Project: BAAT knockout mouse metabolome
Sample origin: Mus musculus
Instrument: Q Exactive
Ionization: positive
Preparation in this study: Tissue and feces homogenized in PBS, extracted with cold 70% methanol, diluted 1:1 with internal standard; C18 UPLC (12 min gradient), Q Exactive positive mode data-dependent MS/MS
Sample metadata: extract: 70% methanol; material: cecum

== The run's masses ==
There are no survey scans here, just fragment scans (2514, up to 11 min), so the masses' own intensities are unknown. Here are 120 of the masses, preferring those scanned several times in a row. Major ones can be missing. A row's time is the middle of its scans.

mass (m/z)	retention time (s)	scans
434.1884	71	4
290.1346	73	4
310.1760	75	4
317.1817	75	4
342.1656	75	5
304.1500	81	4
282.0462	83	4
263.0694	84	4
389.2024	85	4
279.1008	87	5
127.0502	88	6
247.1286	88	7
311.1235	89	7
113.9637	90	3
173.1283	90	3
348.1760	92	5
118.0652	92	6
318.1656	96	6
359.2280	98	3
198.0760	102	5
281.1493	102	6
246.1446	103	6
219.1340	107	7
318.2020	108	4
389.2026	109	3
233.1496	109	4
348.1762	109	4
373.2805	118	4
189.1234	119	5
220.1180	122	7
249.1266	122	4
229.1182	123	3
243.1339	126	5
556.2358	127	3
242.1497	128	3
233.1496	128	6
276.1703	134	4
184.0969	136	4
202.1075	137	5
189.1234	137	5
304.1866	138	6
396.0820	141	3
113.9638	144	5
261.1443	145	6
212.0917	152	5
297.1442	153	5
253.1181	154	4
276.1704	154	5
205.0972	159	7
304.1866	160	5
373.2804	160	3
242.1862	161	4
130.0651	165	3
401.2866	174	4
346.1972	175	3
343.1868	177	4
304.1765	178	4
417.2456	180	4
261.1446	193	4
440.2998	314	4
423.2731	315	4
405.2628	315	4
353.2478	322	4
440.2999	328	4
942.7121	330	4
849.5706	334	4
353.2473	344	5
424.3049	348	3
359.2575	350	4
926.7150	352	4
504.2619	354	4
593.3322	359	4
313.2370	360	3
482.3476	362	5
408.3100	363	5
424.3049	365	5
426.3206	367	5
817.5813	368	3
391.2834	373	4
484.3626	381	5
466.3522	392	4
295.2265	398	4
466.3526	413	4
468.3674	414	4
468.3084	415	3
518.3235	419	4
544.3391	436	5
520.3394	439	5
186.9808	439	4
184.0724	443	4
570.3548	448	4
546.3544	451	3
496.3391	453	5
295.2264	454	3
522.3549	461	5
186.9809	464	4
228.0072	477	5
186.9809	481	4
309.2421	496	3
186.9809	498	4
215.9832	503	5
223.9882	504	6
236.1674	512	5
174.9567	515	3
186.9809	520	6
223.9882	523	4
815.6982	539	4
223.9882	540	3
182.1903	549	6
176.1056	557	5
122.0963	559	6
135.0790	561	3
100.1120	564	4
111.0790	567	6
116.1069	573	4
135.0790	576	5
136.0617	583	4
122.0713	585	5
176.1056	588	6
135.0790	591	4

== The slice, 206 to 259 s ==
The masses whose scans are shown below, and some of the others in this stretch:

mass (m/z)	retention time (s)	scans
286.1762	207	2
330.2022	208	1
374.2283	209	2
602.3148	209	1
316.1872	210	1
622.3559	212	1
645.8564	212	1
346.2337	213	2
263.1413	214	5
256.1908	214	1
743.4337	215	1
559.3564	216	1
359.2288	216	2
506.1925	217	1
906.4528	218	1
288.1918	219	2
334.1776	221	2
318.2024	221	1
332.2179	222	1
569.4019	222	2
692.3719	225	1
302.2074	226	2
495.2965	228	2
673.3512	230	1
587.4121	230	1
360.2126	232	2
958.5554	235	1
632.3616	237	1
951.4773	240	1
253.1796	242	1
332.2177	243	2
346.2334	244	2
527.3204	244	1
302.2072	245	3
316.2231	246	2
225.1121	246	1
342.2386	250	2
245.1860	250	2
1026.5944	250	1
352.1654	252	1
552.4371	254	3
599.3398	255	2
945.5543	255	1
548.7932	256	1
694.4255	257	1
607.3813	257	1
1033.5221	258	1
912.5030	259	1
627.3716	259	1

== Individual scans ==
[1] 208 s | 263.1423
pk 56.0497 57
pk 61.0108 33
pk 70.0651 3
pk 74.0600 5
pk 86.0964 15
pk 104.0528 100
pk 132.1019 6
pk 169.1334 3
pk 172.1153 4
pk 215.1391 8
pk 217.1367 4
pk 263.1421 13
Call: Likely formula C11H22N2O3S ([M+H]+, ion C11H23N2O3S+). Estimated probability 1.00. Class: Carboxylic acids and derivatives.
Possible structures for C11H22N2O3S [M+H]+ (probability): methionylisoleucine, CCC(C)C(NC(=O)C(N)CCSC)C(=O)O, p=42%; Met-Leu, CSCCC(N)C(=O)NC(CC(C)C)C(=O)O, p=17%; other, p=41%

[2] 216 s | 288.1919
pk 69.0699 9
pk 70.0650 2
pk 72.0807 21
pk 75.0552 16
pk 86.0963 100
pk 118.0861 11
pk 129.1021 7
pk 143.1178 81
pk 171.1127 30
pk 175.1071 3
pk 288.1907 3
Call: Likely formula C13H25N3O4 ([M+H]+, ion C13H26N3O4+). Estimated probability 0.99.
Possible structures for C13H25N3O4 [M+H]+ (probability): Gly-Ile-Val, CCC(C)C(NC(=O)CN)C(=O)NC(C(=O)O)C(C)C, p=23%; Gly-Leu-Val, CC(C)CC(NC(=O)CN)C(=O)NC(C(=O)O)C(C)C, p=7%; other, p=70%

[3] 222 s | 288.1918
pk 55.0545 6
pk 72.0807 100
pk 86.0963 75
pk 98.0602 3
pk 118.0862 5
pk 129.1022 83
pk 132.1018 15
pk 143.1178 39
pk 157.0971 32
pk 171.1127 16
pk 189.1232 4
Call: Likely formula C13H25N3O4 ([M+H]+, ion C13H26N3O4+). Estimated probability 0.97. Class: Carboxylic acids and derivatives.
Possible structures for C13H25N3O4 [M+H]+ (probability): Gly-Val-Leu, CC(C)CC(NC(=O)C(NC(=O)CN)C(C)C)C(=O)O, p=32%; Gly-Val-Ile, CCC(C)C(NC(=O)C(NC(=O)CN)C(C)C)C(=O)O, p=7%; other, p=61%

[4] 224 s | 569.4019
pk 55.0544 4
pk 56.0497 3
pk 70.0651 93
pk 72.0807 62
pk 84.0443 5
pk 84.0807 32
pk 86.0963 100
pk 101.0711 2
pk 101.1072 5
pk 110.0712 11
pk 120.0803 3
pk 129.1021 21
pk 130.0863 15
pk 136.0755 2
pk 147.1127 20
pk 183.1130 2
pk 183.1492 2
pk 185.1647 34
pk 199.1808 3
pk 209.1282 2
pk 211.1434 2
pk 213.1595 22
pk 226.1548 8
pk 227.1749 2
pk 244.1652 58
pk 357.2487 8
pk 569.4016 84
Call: Likely formula C28H52N6O6 ([M+H]+, ion C28H53N6O6+). Estimated probability 0.99. Class: Polypeptides.

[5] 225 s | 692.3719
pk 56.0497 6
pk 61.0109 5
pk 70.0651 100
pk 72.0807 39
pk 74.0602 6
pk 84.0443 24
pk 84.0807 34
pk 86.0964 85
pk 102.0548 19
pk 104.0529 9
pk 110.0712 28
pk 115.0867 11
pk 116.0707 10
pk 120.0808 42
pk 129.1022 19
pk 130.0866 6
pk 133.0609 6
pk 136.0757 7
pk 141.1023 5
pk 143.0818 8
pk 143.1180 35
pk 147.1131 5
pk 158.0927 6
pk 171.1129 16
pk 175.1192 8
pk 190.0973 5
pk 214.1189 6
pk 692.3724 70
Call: Low-mass fragments fit 143.1180 C7H15N2O+, 120.0808 C8H10N+, 86.0964 C5H12N+, 72.0807 C4H10N+, 70.0651 C4H8N+.

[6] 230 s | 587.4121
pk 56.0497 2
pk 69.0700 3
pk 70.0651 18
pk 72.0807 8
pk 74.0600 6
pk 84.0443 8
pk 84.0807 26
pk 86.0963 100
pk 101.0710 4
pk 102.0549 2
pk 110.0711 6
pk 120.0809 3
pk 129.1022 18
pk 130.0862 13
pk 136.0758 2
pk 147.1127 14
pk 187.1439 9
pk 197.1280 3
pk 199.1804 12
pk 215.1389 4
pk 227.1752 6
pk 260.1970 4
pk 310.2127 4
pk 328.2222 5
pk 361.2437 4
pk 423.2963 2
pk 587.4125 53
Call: Likely formula C28H54N6O7 ([M+H]+, ion C28H55N6O7+). Estimated probability 0.95. Class: Carboxylic acids and derivatives.

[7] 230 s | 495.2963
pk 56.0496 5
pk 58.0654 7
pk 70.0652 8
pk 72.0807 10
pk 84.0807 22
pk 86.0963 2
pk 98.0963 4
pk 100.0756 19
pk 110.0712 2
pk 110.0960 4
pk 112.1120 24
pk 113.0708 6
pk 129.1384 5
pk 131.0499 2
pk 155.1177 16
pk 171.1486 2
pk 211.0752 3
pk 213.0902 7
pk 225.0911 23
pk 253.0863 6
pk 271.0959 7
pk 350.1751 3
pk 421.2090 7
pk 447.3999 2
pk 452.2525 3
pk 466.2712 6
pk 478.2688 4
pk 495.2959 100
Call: Likely formula C28H38N4O4 ([M+H]+, ion C28H39N4O4+). Estimated probability 0.96. Class: Macrolactams.
Possible structures for C28H38N4O4 [M+H]+ (probability): O=C1CC2NCCCNCCCCN(CCCN1)C(=O)CCc1ccc(O)c(c1)Oc1ccc2cc1 (in silico), p=17%; O=C1CC2NCCCNCCCCN(CCCN1)C(=O)C(Cc1ccc(O)cc1)c1cc2ccc1O (in silico), p=3%; other, p=80%

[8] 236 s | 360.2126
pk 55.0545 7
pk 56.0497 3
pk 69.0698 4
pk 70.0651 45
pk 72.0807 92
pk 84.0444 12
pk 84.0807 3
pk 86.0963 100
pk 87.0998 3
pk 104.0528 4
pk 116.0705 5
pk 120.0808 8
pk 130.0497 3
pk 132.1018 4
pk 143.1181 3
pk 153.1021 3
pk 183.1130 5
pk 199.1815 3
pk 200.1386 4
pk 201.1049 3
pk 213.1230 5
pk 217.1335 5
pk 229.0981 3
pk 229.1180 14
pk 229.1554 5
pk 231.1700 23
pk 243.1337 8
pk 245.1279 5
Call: Likely formula C16H29N3O6 ([M+H]+, ion C16H30N3O6+). Estimated probability 0.92.

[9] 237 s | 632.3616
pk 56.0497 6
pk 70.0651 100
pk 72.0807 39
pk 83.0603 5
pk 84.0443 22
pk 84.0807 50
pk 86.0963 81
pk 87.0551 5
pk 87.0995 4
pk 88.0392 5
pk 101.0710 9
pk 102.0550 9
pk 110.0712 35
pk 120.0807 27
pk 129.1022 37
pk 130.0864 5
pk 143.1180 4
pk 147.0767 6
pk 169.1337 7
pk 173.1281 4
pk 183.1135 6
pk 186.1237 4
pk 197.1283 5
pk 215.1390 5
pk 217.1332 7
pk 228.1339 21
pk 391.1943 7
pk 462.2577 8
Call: Low-mass fragments fit 129.1022 C6H13N2O+, 86.0963 C5H12N+, 84.0807 C5H10N+, 72.0807 C4H10N+, 70.0651 C4H8N+.

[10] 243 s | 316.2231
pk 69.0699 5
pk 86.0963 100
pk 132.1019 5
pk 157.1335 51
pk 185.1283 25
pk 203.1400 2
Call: Likely formula C15H29N3O4 ([M+H]+, ion C15H30N3O4+). Estimated probability 0.99.
Possible structures for C15H29N3O4 [M+H]+ (probability): Ala-Ile-Ile, CCC(C)C(NC(=O)C(NC(=O)C(C)N)C(C)CC)C(=O)O, p=8%; Ala-Ile-Leu, CCC(C)C(NC(=O)C(C)N)C(=O)NC(CC(C)C)C(=O)O, p=6%; Ala-Leu-Ile, CCC(C)C(NC(=O)C(CC(C)C)NC(=O)C(C)N)C(=O)O, p=5%; Ala-Leu-Leu, CC(C)CC(NC(=O)C(CC(C)C)NC(=O)C(C)N)C(=O)O, p=3%; other, p=78%

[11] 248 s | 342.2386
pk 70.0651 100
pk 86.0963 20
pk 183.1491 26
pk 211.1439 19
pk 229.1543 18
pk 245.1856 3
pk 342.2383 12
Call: Level 2: diprotin A | C17H31N3O4 | [M+H]+ | CCC(C)C(N)C(=O)N1CCCC1C(=O)NC(C(=O)O)C(C)CC A positional isomer or stereoisomer could give the same spectrum.

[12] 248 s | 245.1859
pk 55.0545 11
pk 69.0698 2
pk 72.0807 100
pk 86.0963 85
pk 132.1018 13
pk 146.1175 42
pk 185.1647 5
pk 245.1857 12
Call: Likely formula C12H24N2O3 ([M+H]+, ion C12H25N2O3+). Estimated probability 1.00. Class: Carboxylic acids and derivatives.

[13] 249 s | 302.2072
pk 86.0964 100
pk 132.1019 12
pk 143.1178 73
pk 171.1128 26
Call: Likely formula C14H27N3O4 ([M+H]+, ion C14H28N3O4+). Estimated probability 0.99.
Possible structures for C14H27N3O4 [M+H]+ (probability): Gly-Ile-Ile, CCC(C)C(NC(=O)C(NC(=O)CN)C(C)CC)C(=O)O, p=17%; Gly-Leu-Ile, CCC(C)C(NC(=O)C(CC(C)C)NC(=O)CN)C(=O)O, p=5%; Gly-Ile-Leu, CCC(C)C(NC(=O)CN)C(=O)NC(CC(C)C)C(=O)O, p=4%; other, p=74%

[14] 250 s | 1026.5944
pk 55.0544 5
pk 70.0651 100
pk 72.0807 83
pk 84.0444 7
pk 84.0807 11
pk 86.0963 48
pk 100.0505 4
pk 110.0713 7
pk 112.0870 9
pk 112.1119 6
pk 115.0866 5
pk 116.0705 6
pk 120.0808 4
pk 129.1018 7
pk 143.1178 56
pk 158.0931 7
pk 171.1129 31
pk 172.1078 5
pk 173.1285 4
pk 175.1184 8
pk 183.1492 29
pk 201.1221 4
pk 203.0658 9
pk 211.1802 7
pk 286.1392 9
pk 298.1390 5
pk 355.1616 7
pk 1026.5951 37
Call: Low-mass fragments fit 171.1129 C8H15N2O2+, 143.1178 C7H15N2O+, 86.0963 C5H12N+, 72.0807 C4H10N+, 70.0651 C4H8N+.

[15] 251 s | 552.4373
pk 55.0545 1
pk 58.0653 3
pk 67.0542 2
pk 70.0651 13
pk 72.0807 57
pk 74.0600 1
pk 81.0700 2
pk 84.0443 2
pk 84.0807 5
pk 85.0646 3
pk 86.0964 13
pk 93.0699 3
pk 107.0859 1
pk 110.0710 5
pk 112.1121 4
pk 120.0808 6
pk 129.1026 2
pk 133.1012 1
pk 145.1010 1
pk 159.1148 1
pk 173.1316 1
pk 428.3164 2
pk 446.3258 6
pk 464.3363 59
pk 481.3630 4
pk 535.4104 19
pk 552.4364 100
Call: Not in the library, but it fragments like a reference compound (CC(CCC(=O)NCCCNCCCCN)C1CCC2C3C(O)CC4CC(O)CCC4(C)C3CCC12C) offset by +31.9898 = +O2. 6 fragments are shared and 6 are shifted. Formula C31H57N3O5, [M+H]+. The link is tentative.

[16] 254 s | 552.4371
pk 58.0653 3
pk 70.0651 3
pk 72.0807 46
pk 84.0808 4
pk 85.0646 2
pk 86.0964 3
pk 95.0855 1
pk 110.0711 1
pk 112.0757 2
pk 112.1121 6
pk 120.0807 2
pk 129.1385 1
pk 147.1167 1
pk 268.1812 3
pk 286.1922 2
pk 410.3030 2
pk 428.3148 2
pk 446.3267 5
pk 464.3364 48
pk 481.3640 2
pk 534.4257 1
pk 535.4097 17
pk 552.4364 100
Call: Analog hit: a known compound | CC(CCC(=O)NCCCNCCCCN)C1CCC2C3C(O)CC4CC(O)CCC4(C)C3CCC12C | [M+H]+ | delta +31.9898 | +O2. (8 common, 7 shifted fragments) So [M+H]+ of C31H57N3O5. Probably two more oxygens; the site is not known. The link is tentative.

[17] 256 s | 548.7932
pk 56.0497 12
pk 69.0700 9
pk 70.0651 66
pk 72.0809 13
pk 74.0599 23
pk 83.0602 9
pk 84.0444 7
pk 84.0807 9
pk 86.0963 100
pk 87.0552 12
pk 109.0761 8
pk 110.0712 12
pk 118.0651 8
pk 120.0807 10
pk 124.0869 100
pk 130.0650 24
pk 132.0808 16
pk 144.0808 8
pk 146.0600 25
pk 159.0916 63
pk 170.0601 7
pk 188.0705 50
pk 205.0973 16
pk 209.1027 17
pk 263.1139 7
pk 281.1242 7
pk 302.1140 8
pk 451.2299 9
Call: Low-mass fragments fit 159.0916 C10H11N2+, 130.0650 C9H8N+, 124.0869 C6H10N3+, 86.0963 C5H12N+, 70.0651 C4H8N+.

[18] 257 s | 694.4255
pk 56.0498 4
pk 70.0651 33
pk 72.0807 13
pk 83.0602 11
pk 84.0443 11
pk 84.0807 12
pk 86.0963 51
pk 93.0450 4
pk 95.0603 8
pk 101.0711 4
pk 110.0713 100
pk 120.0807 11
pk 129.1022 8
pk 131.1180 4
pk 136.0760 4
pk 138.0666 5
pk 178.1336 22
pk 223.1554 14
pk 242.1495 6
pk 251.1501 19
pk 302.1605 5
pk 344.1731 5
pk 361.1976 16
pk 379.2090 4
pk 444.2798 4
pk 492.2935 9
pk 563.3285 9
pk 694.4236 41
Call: Likely formula C32H55N9O8 ([M+H]+, ion C32H56N9O8+). Estimated probability 0.90.

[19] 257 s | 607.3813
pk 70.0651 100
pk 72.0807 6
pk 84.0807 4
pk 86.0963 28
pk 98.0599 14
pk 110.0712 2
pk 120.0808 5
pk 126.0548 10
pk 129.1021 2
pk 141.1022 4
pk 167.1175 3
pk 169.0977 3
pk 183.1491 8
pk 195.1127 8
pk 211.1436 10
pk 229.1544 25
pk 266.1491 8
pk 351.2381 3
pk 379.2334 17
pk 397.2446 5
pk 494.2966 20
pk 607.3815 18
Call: Likely formula C30H50N6O7 ([M+H]+, ion C30H51N6O7+). Estimated probability 0.97. Class: Polypeptides.

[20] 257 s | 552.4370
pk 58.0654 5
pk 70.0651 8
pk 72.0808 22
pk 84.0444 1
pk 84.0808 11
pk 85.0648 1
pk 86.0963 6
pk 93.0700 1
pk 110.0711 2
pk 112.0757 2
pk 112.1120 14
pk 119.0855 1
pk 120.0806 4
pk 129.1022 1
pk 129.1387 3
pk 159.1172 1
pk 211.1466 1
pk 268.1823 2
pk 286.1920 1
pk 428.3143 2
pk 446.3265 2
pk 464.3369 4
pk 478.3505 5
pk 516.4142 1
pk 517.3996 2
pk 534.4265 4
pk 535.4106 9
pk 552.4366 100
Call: Likely formula C31H57N3O5 ([M+H]+, ion C31H58N3O5+). Estimated probability 0.94.
Possible structures for C31H57N3O5 [M+H]+ (probability): CC(CCC(=O)NCCCNCCCCN)C1CCC2C3C(O)C(O)C4CC(O)C(O)CC4(C)C3CCC12C (in silico), p=8%; CC(CCC(=O)NCCCNCCCCN)C1CCC2C3C(O)C(O)C4CC(O)CCC4(C)C3CC(O)C12C (in silico), p=5%; other, p=87%

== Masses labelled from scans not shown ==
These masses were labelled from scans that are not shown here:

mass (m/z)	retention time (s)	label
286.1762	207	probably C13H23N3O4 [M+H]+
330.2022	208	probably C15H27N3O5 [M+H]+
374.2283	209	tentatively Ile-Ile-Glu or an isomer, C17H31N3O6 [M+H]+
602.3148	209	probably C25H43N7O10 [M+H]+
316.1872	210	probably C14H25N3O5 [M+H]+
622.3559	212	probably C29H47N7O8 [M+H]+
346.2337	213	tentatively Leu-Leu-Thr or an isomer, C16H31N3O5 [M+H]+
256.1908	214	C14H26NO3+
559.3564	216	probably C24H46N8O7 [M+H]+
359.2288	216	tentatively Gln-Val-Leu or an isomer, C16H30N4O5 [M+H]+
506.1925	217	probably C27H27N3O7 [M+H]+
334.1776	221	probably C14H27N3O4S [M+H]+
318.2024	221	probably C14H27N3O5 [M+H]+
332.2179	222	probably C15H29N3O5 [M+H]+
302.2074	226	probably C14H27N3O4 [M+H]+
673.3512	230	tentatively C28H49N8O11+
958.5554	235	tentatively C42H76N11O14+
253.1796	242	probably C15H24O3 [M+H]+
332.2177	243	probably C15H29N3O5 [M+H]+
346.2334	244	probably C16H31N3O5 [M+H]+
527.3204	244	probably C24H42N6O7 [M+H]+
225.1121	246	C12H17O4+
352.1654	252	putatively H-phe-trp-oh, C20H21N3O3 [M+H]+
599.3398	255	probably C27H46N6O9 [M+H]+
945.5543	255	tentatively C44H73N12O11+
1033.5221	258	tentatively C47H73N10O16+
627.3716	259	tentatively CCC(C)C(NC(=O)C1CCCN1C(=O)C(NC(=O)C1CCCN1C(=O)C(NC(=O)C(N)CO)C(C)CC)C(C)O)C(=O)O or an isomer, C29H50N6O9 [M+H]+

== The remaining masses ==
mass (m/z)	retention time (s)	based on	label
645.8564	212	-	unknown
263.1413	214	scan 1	probably C11H22N2O3S [M+H]+
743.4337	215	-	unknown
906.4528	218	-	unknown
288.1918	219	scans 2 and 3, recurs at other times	probably C13H25N3O4 [M+H]+ (perhaps background, or a peak's tail)
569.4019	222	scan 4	probably C28H52N6O6 [M+H]+
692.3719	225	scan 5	unknown
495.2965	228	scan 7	probably C28H38N4O4 [M+H]+
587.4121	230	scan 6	probably C28H54N6O7 [M+H]+
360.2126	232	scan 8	probably C16H29N3O6 [M+H]+
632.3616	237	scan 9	unknown
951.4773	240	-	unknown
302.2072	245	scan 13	probably C14H27N3O4 [M+H]+
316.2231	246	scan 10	probably C15H29N3O4 [M+H]+
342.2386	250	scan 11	putatively diprotin A or an isomer, C17H31N3O4 [M+H]+
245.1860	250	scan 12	probably C12H24N2O3 [M+H]+
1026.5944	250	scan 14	unknown
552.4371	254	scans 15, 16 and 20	probably C31H57N3O5 [M+H]+
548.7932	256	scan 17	unknown
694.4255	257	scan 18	probably C32H55N9O8 [M+H]+
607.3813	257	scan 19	probably C30H50N6O7 [M+H]+
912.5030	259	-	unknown